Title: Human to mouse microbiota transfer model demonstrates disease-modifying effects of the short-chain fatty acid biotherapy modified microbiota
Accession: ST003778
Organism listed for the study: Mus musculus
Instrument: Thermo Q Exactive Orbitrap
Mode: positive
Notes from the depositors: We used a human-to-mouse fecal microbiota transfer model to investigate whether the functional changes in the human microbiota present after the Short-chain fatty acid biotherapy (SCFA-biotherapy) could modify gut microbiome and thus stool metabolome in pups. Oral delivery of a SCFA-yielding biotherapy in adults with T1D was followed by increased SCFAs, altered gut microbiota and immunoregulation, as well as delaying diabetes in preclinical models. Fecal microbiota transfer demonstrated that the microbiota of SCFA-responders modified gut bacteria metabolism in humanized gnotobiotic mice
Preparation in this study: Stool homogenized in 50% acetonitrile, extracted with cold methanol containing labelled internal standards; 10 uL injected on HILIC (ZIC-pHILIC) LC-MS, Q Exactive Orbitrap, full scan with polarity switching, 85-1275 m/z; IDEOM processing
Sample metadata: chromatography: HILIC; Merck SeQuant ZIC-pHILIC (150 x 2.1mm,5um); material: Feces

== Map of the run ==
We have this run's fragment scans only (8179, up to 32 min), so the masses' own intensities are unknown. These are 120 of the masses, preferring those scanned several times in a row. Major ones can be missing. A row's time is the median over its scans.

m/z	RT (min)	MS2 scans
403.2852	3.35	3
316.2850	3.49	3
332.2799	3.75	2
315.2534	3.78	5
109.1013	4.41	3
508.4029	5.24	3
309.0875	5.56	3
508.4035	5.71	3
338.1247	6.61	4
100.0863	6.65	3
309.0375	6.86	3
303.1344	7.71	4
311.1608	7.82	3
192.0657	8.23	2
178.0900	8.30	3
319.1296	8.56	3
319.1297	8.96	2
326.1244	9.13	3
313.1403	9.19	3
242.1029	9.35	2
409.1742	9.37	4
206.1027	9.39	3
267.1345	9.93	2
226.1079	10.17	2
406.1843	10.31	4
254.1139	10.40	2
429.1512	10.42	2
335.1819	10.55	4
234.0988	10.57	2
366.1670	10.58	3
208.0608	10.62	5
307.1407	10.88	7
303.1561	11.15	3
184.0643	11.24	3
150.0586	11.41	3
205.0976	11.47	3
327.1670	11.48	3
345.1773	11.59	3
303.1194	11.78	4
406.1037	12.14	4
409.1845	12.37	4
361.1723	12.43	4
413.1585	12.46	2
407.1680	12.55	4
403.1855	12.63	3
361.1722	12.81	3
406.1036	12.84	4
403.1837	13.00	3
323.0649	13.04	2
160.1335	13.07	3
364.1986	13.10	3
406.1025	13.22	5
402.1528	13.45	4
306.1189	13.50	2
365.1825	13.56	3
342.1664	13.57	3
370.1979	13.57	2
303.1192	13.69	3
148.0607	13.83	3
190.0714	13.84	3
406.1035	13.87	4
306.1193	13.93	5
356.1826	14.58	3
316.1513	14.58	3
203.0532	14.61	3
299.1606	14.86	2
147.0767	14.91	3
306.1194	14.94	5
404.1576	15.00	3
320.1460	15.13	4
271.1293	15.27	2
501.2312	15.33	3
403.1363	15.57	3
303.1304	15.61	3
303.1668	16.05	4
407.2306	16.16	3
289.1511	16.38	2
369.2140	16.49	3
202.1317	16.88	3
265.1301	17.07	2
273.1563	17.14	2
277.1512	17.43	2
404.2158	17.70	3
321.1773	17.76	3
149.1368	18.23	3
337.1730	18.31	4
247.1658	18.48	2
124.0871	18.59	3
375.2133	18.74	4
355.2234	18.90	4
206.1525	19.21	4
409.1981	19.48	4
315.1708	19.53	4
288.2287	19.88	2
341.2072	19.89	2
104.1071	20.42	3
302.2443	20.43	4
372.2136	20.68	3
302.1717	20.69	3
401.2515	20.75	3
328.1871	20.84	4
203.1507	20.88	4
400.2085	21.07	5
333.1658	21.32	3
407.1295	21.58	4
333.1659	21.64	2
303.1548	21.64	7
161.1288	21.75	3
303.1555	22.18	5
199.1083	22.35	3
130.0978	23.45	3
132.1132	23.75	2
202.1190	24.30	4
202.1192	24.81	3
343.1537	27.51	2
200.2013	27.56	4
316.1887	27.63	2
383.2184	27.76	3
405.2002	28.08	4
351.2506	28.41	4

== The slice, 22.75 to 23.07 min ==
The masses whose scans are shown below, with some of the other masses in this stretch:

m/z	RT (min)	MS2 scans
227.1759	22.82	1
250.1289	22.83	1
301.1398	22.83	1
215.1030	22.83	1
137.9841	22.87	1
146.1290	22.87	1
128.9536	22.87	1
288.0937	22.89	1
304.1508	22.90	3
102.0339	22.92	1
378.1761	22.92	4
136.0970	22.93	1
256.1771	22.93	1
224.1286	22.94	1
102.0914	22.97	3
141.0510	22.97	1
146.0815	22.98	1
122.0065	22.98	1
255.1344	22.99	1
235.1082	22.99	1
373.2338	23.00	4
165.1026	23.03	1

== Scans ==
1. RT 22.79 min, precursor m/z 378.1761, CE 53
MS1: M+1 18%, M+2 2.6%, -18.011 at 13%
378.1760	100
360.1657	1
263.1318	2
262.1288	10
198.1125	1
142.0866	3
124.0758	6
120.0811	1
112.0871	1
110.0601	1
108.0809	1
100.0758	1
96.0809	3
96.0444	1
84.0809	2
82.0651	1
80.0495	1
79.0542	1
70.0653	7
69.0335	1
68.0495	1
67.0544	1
Ion formula probably C16H28NO9+. (p = 0.83).
Annotated peaks: 67.0544 C5H7+; 68.0495 C4H6N+; 69.0335 C4H5O+; 70.0653 C4H8N+; 79.0542 C6H7+; 80.0495 C5H6N+; 82.0651 C5H8N+; 84.0809 C5H10N+; 96.0444 C5H6NO+; 96.0809 C6H10N+; 100.0758 C5H10NO+; 108.0809 C7H10N+; 110.0601 C6H8NO+; 120.0811 C8H10N+; 124.0758 C7H10NO+; 142.0866 C7H12NO2+; 198.1125 C10H16NO3+; 262.1288 C11H20NO6+; 360.1657 C16H26NO8+ (H2O lost); 378.1760 C16H28NO9+ precursor

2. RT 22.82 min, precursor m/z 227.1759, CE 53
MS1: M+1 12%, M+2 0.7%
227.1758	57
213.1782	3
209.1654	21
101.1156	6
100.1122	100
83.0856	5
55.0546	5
Composition C12H23N2O2+; not identified further. (p = 1.00).
Annotated peaks: 55.0546 C4H7+; 83.0856 C6H11+; 100.1122 C6H14N+; 209.1654 C12H21N2O+ (H2O lost); 227.1758 C12H23N2O2+ precursor

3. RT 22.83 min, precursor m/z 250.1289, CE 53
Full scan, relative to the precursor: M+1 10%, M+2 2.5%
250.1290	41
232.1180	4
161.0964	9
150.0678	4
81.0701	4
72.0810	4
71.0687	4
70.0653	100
Ion C10H20NO6+, likely [M+H]+ of C10H19NO6; structure open. (p = 0.86).
Annotated peaks: 70.0653 C4H8N+; 232.1180 C10H18NO5+ (H2O lost); 250.1290 C10H20NO6+ precursor

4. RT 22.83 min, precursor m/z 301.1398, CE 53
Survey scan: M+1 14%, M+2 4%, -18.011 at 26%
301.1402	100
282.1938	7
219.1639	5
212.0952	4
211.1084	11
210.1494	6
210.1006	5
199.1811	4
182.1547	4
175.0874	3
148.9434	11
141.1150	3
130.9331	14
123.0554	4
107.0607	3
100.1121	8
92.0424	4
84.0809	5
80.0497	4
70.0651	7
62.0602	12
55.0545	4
Low-mass fragments fit 123.0554 C6H7N2O+, 107.0607 C6H7N2+, 100.1121 C6H14N+, 84.0809 C5H10N+, 80.0497 C5H6N+, 70.0651 C4H8N+, 62.0602 C2H8NO+, 55.0545 C4H7+.

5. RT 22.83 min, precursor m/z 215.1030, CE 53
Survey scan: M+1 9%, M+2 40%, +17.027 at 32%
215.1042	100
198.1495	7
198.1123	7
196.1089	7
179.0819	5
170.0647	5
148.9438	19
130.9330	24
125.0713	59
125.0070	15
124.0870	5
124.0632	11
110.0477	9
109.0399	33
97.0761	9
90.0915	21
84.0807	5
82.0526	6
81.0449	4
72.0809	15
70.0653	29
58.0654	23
Ion formula probably C9H15N2O4+. (p = 0.83).
Annotated peaks: 58.0654 C3H8N+; 70.0653 C4H8N+; 72.0809 C4H10N+; 81.0449 C4H5N2+; 84.0807 C5H10N+; 90.0915 C4H12NO+; 97.0761 C5H9N2+; 109.0399 C5H5N2O+; 110.0477 C5H6N2O+•; 124.0632 C6H8N2O+•; 125.0713 C6H9N2O+ (C3H6O3 lost); 179.0819 C9H11N2O2+ (2 H2O lost); 215.1042 C9H15N2O4+ precursor

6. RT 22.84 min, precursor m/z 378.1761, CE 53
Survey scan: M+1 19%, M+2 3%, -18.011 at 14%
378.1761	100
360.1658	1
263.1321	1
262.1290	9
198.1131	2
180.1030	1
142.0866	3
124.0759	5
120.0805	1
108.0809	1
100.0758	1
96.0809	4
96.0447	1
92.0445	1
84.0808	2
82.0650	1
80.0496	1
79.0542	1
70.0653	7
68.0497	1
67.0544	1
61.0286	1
Ion formula probably C16H28NO9+. (p = 0.83).
Annotated peaks: 61.0286 C2H5O2+; 67.0544 C5H7+; 68.0497 C4H6N+; 70.0653 C4H8N+; 79.0542 C6H7+; 80.0496 C5H6N+; 82.0650 C5H8N+; 84.0808 C5H10N+; 96.0447 C5H6NO+; 96.0809 C6H10N+; 100.0758 C5H10NO+; 108.0809 C7H10N+; 120.0805 C8H10N+; 124.0759 C7H10NO+; 142.0866 C7H12NO2+; 180.1030 C10H14NO2+; 198.1131 C10H16NO3+; 262.1290 C11H20NO6+; 360.1658 C16H26NO8+ (H2O lost); 378.1761 C16H28NO9+ precursor

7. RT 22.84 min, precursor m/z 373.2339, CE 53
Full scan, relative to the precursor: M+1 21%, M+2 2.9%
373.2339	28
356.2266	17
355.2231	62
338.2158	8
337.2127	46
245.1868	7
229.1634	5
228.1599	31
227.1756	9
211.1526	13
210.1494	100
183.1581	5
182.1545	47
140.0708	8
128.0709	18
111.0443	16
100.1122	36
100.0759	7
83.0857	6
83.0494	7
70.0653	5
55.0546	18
Ion C18H33N2O6+, likely [M+H]+ of C18H32N2O6; structure open. (p = 0.98).
Chance of each structure for C18H32N2O6 [M+H]+: O=C(O)CCCCC(=O)NCCCCCCNC(=O)CCCCC(=O)O: 0.62; not listed: 0.38
Annotated peaks: 55.0546 C4H7+; 70.0653 C4H8N+; 83.0494 C5H7O+; 83.0857 C6H11+; 100.0759 C5H10NO+; 100.1122 C6H14N+; 111.0443 C6H7O2+; 128.0709 C6H10NO2+; 140.0708 C7H10NO2+; 182.1545 C11H20NO+; 210.1494 C12H20NO2+; 227.1756 C12H23N2O2+; 228.1599 C12H22NO3+; 245.1868 C12H25N2O3+; 337.2127 C18H29N2O4+ (2 H2O lost); 355.2231 C18H31N2O5+ (H2O lost); 373.2339 C18H33N2O6+ precursor

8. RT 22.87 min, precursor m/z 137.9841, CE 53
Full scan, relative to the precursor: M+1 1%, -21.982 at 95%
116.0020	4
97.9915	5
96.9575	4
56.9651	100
Likely inorganic or metal-containing ion. (p = 0.80)

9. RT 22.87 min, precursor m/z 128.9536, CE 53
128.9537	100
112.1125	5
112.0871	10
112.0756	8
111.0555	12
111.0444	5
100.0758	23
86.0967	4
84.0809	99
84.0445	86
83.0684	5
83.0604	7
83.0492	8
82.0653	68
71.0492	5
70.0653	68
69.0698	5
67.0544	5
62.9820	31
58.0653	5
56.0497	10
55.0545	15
No confident match or formula.

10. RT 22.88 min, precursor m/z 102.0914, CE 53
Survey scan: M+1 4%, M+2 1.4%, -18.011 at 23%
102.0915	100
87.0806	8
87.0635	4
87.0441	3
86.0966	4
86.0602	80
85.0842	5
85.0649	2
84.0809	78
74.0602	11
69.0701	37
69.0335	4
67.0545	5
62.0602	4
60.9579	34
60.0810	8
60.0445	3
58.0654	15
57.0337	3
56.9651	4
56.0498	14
Composition C5H12NO+; not identified further. (p = 0.98).
Annotated peaks: 56.0498 C3H6N+ (C2H6O lost); 58.0654 C3H8N+ (C2H4O lost); 60.0810 C3H10N+ (C2H2O lost); 62.0602 C2H8NO+ (C3H4 lost); 67.0545 C5H7+ (H2O + NH3 lost); 74.0602 C3H8NO+ (C2H4 lost); 84.0809 C5H10N+ (H2O lost); 86.0602 C4H8NO+ (CH4 lost); 102.0915 C5H12NO+ precursor

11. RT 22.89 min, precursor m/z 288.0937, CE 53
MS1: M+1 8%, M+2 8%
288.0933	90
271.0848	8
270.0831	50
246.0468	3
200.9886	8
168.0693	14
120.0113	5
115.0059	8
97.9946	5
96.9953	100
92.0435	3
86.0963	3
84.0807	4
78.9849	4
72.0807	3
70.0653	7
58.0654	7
Ion formula probably C9H22NO5S2+. (p = 0.53).
Annotated peaks: 58.0654 C3H8N+; 70.0653 C4H8N+; 96.9953 CH5O3S+; 120.0113 C3H6NO2S+; 168.0693 C5H14NO3S+; 200.9886 C4H9O5S2+ (C5H13N lost); 270.0831 C9H20NO4S2+ (H2O lost); 288.0933 C9H22NO5S2+ precursor

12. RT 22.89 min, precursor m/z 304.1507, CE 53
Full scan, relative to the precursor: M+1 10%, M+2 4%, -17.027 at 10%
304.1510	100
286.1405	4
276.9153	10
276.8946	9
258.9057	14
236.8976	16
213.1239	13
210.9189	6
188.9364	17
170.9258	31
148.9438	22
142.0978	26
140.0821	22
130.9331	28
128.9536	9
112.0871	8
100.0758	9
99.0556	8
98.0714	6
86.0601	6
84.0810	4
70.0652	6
Mass differences fit H2O to 286.1405, C6H10O5 to 142.0978. Low-mass fragments fit 142.0978 C6H12N3O+, 140.0821 C6H10N3O+, 112.0871 C5H10N3+, 100.0758 C5H10NO+, 99.0556 C4H7N2O+, 98.0714 C4H8N3+, 86.0601 C4H8NO+, 84.0810 C5H10N+, 70.0652 C4H8N+.

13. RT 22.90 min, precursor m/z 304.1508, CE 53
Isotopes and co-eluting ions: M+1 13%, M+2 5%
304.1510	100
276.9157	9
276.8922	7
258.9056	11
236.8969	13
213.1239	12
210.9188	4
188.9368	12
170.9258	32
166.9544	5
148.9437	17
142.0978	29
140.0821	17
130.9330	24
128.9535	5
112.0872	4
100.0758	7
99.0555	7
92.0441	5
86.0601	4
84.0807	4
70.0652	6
Ion formula probably C12H22N3O6+. The call may need more than this one scan.

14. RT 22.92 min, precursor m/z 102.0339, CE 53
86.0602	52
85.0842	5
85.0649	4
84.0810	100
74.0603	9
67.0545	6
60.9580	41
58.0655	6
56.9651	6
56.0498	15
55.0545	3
Unknown. The spectrum may be mixed.

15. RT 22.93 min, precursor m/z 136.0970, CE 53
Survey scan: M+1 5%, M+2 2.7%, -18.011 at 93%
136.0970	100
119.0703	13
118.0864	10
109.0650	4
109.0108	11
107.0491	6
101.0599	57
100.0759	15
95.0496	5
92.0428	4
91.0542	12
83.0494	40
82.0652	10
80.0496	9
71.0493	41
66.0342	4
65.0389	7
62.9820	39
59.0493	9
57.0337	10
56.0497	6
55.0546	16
Ion C5H14NO3+, likely [M+H]+ of C5H13NO3; structure open. (p = 0.96).
Annotated peaks: 55.0546 C4H7+; 56.0497 C3H6N+; 57.0337 C3H5O+; 59.0493 C3H7O+ (C2H7NO2 lost); 65.0389 C5H5+; 66.0342 C4H4N+; 71.0493 C4H7O+; 82.0652 C5H8N+ (3 H2O lost); 83.0494 C5H7O+ (2 H2O + NH3 lost); 100.0759 C5H10NO+ (2 H2O lost); 101.0599 C5H9O2+ (H2O + NH3 lost); 118.0864 C5H12NO2+ (H2O lost); 119.0703 C5H11O3+ (NH3 lost); 136.0970 C5H14NO3+ precursor

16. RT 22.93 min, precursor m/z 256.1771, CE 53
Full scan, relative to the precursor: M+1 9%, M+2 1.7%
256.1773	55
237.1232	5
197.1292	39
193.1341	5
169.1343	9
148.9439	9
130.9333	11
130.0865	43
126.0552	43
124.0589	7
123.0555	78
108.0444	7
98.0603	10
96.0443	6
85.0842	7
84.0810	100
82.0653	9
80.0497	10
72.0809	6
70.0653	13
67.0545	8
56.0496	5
Ion formula probably C11H22N5O2+. The call may need more than this one scan. (p = 0.83).
Chance of each structure for C11H21N5O2 [M+H]+: NC(N)=NCCCCNC(=O)C1CCCN1C=O: 0.24; not listed: 0.76
Annotated peaks: 56.0496 C3H6N+; 67.0545 C5H7+; 70.0653 C4H8N+; 72.0809 C4H10N+; 80.0497 C5H6N+; 82.0653 C5H8N+; 84.0810 C5H10N+; 96.0443 C5H6NO+; 98.0603 C5H8NO+; 108.0444 C6H6NO+; 123.0555 C6H7N2O+; 126.0552 C6H8NO2+; 130.0865 C6H12NO2+; 169.1343 C9H17N2O+ (C2H5N3O lost); 197.1292 C10H17N2O2+ (CH5N3 lost); 256.1773 C11H22N5O2+ precursor

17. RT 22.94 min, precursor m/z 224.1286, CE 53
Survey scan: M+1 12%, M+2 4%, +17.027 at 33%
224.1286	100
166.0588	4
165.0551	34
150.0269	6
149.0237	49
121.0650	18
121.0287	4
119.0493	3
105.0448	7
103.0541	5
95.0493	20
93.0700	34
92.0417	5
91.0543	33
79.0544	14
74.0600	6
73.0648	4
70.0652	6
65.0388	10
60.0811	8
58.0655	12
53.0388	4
Composition C12H18NO3+; not identified further. (p = 1.00).
Chance of each structure for C12H18NO3 [M]+: tyrosine betaine, C[N+](C)(C)C(Cc1ccc(O)cc1)C(=O)O: 0.10; C[N+](C)(C)CC(OC(=O)O)c1ccccc1 (in silico): 0.05; not listed: 0.85
Annotated peaks: 53.0388 C4H5+; 58.0655 C3H8N+; 60.0811 C3H10N+; 65.0388 C5H5+; 70.0652 C4H8N+; 73.0648 C4H9O+; 74.0600 C3H8NO+; 79.0544 C6H7+; 91.0543 C7H7+; 93.0700 C7H9+; 95.0493 C6H7O+; 103.0541 C8H7+; 119.0493 C8H7O+; 121.0287 C7H5O2+; 121.0650 C8H9O+; 165.0551 C9H9O3+ (C3H9N lost); 224.1286 C12H18NO3+ precursor

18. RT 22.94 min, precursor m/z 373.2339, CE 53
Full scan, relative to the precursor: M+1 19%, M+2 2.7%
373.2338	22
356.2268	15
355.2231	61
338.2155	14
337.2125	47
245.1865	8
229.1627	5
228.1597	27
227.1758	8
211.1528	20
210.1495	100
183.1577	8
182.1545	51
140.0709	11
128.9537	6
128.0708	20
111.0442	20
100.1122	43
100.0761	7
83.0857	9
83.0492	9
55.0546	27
Ion C18H33N2O6+, likely [M+H]+ of C18H32N2O6; structure open. (p = 0.98).
Chance of each structure for C18H32N2O6 [M+H]+: O=C(O)CCCCC(=O)NCCCCCCNC(=O)CCCCC(=O)O: 0.62; not listed: 0.38
Annotated peaks: 55.0546 C4H7+; 83.0492 C5H7O+; 83.0857 C6H11+; 100.0761 C5H10NO+; 100.1122 C6H14N+; 111.0442 C6H7O2+; 128.0708 C6H10NO2+; 140.0709 C7H10NO2+; 182.1545 C11H20NO+; 210.1495 C12H20NO2+; 227.1758 C12H23N2O2+; 228.1597 C12H22NO3+; 245.1865 C12H25N2O3+; 337.2125 C18H29N2O4+ (2 H2O lost); 355.2231 C18H31N2O5+ (H2O lost); 373.2338 C18H33N2O6+ precursor

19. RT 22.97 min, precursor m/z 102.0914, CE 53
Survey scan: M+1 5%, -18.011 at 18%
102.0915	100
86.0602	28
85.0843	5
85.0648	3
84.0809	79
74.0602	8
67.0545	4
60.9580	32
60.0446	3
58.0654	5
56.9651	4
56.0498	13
Composition C5H12NO+; not identified further. (p = 0.98).
Annotated peaks: 56.0498 C3H6N+ (C2H6O lost); 58.0654 C3H8N+ (C2H4O lost); 67.0545 C5H7+ (H2O + NH3 lost); 74.0602 C3H8NO+ (C2H4 lost); 84.0809 C5H10N+ (H2O lost); 85.0648 C5H9O+ (NH3 lost); 86.0602 C4H8NO+ (CH4 lost); 102.0915 C5H12NO+ precursor

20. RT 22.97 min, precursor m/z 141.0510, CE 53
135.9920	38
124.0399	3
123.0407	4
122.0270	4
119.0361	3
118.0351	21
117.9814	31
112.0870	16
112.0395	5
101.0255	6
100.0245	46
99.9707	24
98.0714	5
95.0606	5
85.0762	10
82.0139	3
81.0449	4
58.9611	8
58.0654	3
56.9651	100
No annotation. The spectrum may be mixed.

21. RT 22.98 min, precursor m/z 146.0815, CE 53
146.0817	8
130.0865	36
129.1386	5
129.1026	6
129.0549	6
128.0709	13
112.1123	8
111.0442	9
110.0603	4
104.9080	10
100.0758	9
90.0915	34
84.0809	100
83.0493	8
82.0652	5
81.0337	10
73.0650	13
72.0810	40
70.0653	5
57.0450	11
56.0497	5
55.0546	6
Ion C6H12NO3+, likely [M+H]+ of C6H11NO3; structure open. (p = 0.84) The spectrum may be mixed.
Chance of each structure for C6H11NO3 [M+H]+: 2-amino-5-hydroxyhex-5-enoic acid, C=C(O)CCC(N)C(=O)O: 0.05; 2-amino-3-(hydroxymethyl)pent-3-enoic acid, CC=C(CO)C(N)C(=O)O: 0.04; 6-amino-2-oxohexanoic acid, NCCCCC(=O)C(=O)O: 0.04; not listed: 0.87
Annotated peaks: 55.0546 C4H7+ (C2H5NO3 lost); 56.0497 C3H6N+ (C3H6O3 lost); 70.0653 C4H8N+ (C2H4O3 lost); 72.0810 C4H10N+ (C2H2O3 lost); 73.0650 C4H9O+ (C2H3NO2 lost); 81.0337 C5H5O+; 82.0652 C5H8N+ (CH2O2 + H2O lost); 83.0493 C5H7O+ (CH5NO2 lost); 84.0809 C5H10N+ (CH2O3 lost); 90.0915 C4H12NO+ (C2O2 lost); 100.0758 C5H10NO+ (CH2O2 lost); 110.0603 C6H8NO+ (2 H2O lost); 111.0442 C6H7O2+ (H2O + NH3 lost); 128.0709 C6H10NO2+ (H2O lost); 129.0549 C6H9O3+ (NH3 lost); 146.0817 C6H12NO3+ precursor

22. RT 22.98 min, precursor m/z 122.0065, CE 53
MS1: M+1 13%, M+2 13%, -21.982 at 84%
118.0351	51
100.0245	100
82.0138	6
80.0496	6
Likely magnesium adduct ion: MgC2H5NO2Na+. (p = 0.84)

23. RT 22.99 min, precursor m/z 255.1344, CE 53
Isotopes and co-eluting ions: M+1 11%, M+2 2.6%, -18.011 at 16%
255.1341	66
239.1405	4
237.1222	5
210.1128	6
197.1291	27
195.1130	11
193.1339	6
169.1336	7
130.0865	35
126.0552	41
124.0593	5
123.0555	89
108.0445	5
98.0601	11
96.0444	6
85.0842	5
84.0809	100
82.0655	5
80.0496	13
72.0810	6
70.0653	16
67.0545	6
Ion C12H19N2O4+, likely [M]+ of C12H19N2O4; structure open. (p = 0.76).
Chance of each structure: Pyridosine, Cc1cc(=O)c(O)cn1CCCCC(N)C(=O)O as [M+H]+: 0.11; NC(CCCC[n+]1cc(O)cc(CO)c1)C(=O)O as [M]+: 0.04; not listed: 0.85
Annotated peaks: 67.0545 C5H7+; 70.0653 C4H8N+; 72.0810 C4H10N+; 80.0496 C5H6N+; 82.0655 C5H8N+; 84.0809 C5H10N+; 96.0444 C5H6NO+; 98.0601 C5H8NO+; 108.0445 C6H6NO+; 123.0555 C6H7N2O+; 126.0552 C6H8NO2+; 130.0865 C6H12NO2+; 169.1336 C9H17N2O+ (C3H2O3 lost); 193.1339 C11H17N2O+ (CH2O3 lost); 195.1130 C10H15N2O2+ (C2H4O2 lost); 197.1291 C10H17N2O2+ (C2H2O2 lost); 210.1128 C11H16NO3+ (CH3NO lost); 255.1341 C12H19N2O4+ precursor

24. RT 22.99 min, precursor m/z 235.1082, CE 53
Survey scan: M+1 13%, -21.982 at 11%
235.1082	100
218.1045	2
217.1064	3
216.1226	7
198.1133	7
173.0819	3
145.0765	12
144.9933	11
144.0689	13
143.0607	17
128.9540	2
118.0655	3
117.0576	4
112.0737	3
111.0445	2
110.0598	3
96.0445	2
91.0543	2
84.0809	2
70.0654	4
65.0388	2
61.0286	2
Ion formula probably C12H15N2O3+. (p = 0.50).
Chance of each structure for C12H14N2O3 [M+H]+: 2-(2',3',4'-trihydroxybutyl)quinoxaline, OCC(O)C(O)Cc1cnc2ccccc2n1: 0.39; not listed: 0.61
Annotated peaks: 61.0286 C2H5O2+; 65.0388 C5H5+; 70.0654 C4H8N+; 84.0809 C5H10N+; 91.0543 C7H7+; 96.0445 C5H6NO+; 110.0598 C6H8NO+; 111.0445 C6H7O2+; 117.0576 C8H7N+•; 118.0655 C8H8N+; 143.0607 C9H7N2+ (C3H8O3 lost); 144.0689 C9H8N2+•; 145.0765 C9H9N2+ (C3H6O3 lost); 218.1045 C12H14N2O2+•; 235.1082 C12H15N2O3+ precursor

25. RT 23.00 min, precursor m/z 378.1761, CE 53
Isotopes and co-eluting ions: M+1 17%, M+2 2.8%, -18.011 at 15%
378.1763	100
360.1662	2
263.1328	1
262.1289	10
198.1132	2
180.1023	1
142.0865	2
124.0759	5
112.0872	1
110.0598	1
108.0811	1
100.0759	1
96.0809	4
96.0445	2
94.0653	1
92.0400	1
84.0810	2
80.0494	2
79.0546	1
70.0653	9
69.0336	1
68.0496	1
Ion formula probably C16H28NO9+. (p = 0.83).
Annotated peaks: 68.0496 C4H6N+; 69.0336 C4H5O+; 70.0653 C4H8N+; 79.0546 C6H7+; 80.0494 C5H6N+; 84.0810 C5H10N+; 94.0653 C6H8N+; 96.0445 C5H6NO+; 96.0809 C6H10N+; 100.0759 C5H10NO+; 108.0811 C7H10N+; 110.0598 C6H8NO+; 124.0759 C7H10NO+; 142.0865 C7H12NO2+; 180.1023 C10H14NO2+; 198.1132 C10H16NO3+; 262.1289 C11H20NO6+; 360.1662 C16H26NO8+ (H2O lost); 378.1763 C16H28NO9+ precursor

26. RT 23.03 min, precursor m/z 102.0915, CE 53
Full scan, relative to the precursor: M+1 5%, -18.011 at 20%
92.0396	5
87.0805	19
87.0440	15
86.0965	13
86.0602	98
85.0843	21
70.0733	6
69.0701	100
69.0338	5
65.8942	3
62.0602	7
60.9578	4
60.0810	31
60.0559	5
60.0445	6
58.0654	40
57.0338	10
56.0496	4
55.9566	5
Composition C5H12NO+; not identified further. (p = 0.93).
Annotated peaks: 57.0338 C3H5O+ (C2H7N lost); 58.0654 C3H8N+ (C2H4O lost); 60.0445 C2H6NO+ (C3H6 lost); 60.0810 C3H10N+ (C2H2O lost); 62.0602 C2H8NO+ (C3H4 lost); 86.0602 C4H8NO+ (CH4 lost)

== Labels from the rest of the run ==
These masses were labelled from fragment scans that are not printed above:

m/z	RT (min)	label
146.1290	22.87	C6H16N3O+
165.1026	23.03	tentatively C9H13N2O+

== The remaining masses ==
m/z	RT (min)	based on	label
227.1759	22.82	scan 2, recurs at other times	C12H23N2O2+ (perhaps background, or a peak's tail)
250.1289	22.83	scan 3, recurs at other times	probably C10H19NO6 [M+H]+ (perhaps background, or a peak's tail)
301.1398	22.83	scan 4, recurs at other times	unassigned (perhaps background, or a peak's tail)
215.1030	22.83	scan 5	tentatively C9H15N2O4+
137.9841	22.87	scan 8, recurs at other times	probably an inorganic or metal-containing ion (perhaps background, or a peak's tail)
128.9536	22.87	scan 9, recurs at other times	unassigned (perhaps background, or a peak's tail)
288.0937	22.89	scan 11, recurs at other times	tentatively C9H22NO5S2+ (perhaps background, or a peak's tail)
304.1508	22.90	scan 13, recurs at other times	tentatively C12H22N3O6+ (perhaps background, or a peak's tail)
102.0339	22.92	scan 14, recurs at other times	unassigned (perhaps background, or a peak's tail)
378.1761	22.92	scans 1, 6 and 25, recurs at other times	tentatively C16H28NO9+ (perhaps background, or a peak's tail)
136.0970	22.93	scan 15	probably C5H13NO3 [M+H]+
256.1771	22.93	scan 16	tentatively C11H22N5O2+
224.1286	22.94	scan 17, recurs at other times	C12H18NO3+ (perhaps background, or a peak's tail)
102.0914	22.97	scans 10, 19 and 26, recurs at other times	C5H12NO+ (perhaps background, or a peak's tail)
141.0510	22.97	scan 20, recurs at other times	unassigned (perhaps background, or a peak's tail)
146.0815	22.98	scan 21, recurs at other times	probably C6H11NO3 [M+H]+ (the spectrum may be mixed) (perhaps background, or a peak's tail)
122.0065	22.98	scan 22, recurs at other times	probably a magnesium adduct ion (perhaps background, or a peak's tail)
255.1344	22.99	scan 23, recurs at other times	probably C12H19N2O4 [M]+ (perhaps background, or a peak's tail)
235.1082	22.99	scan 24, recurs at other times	tentatively C12H15N2O3+ (perhaps background, or a peak's tail)
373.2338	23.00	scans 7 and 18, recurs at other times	probably C18H32N2O6 [M+H]+ (perhaps background, or a peak's tail)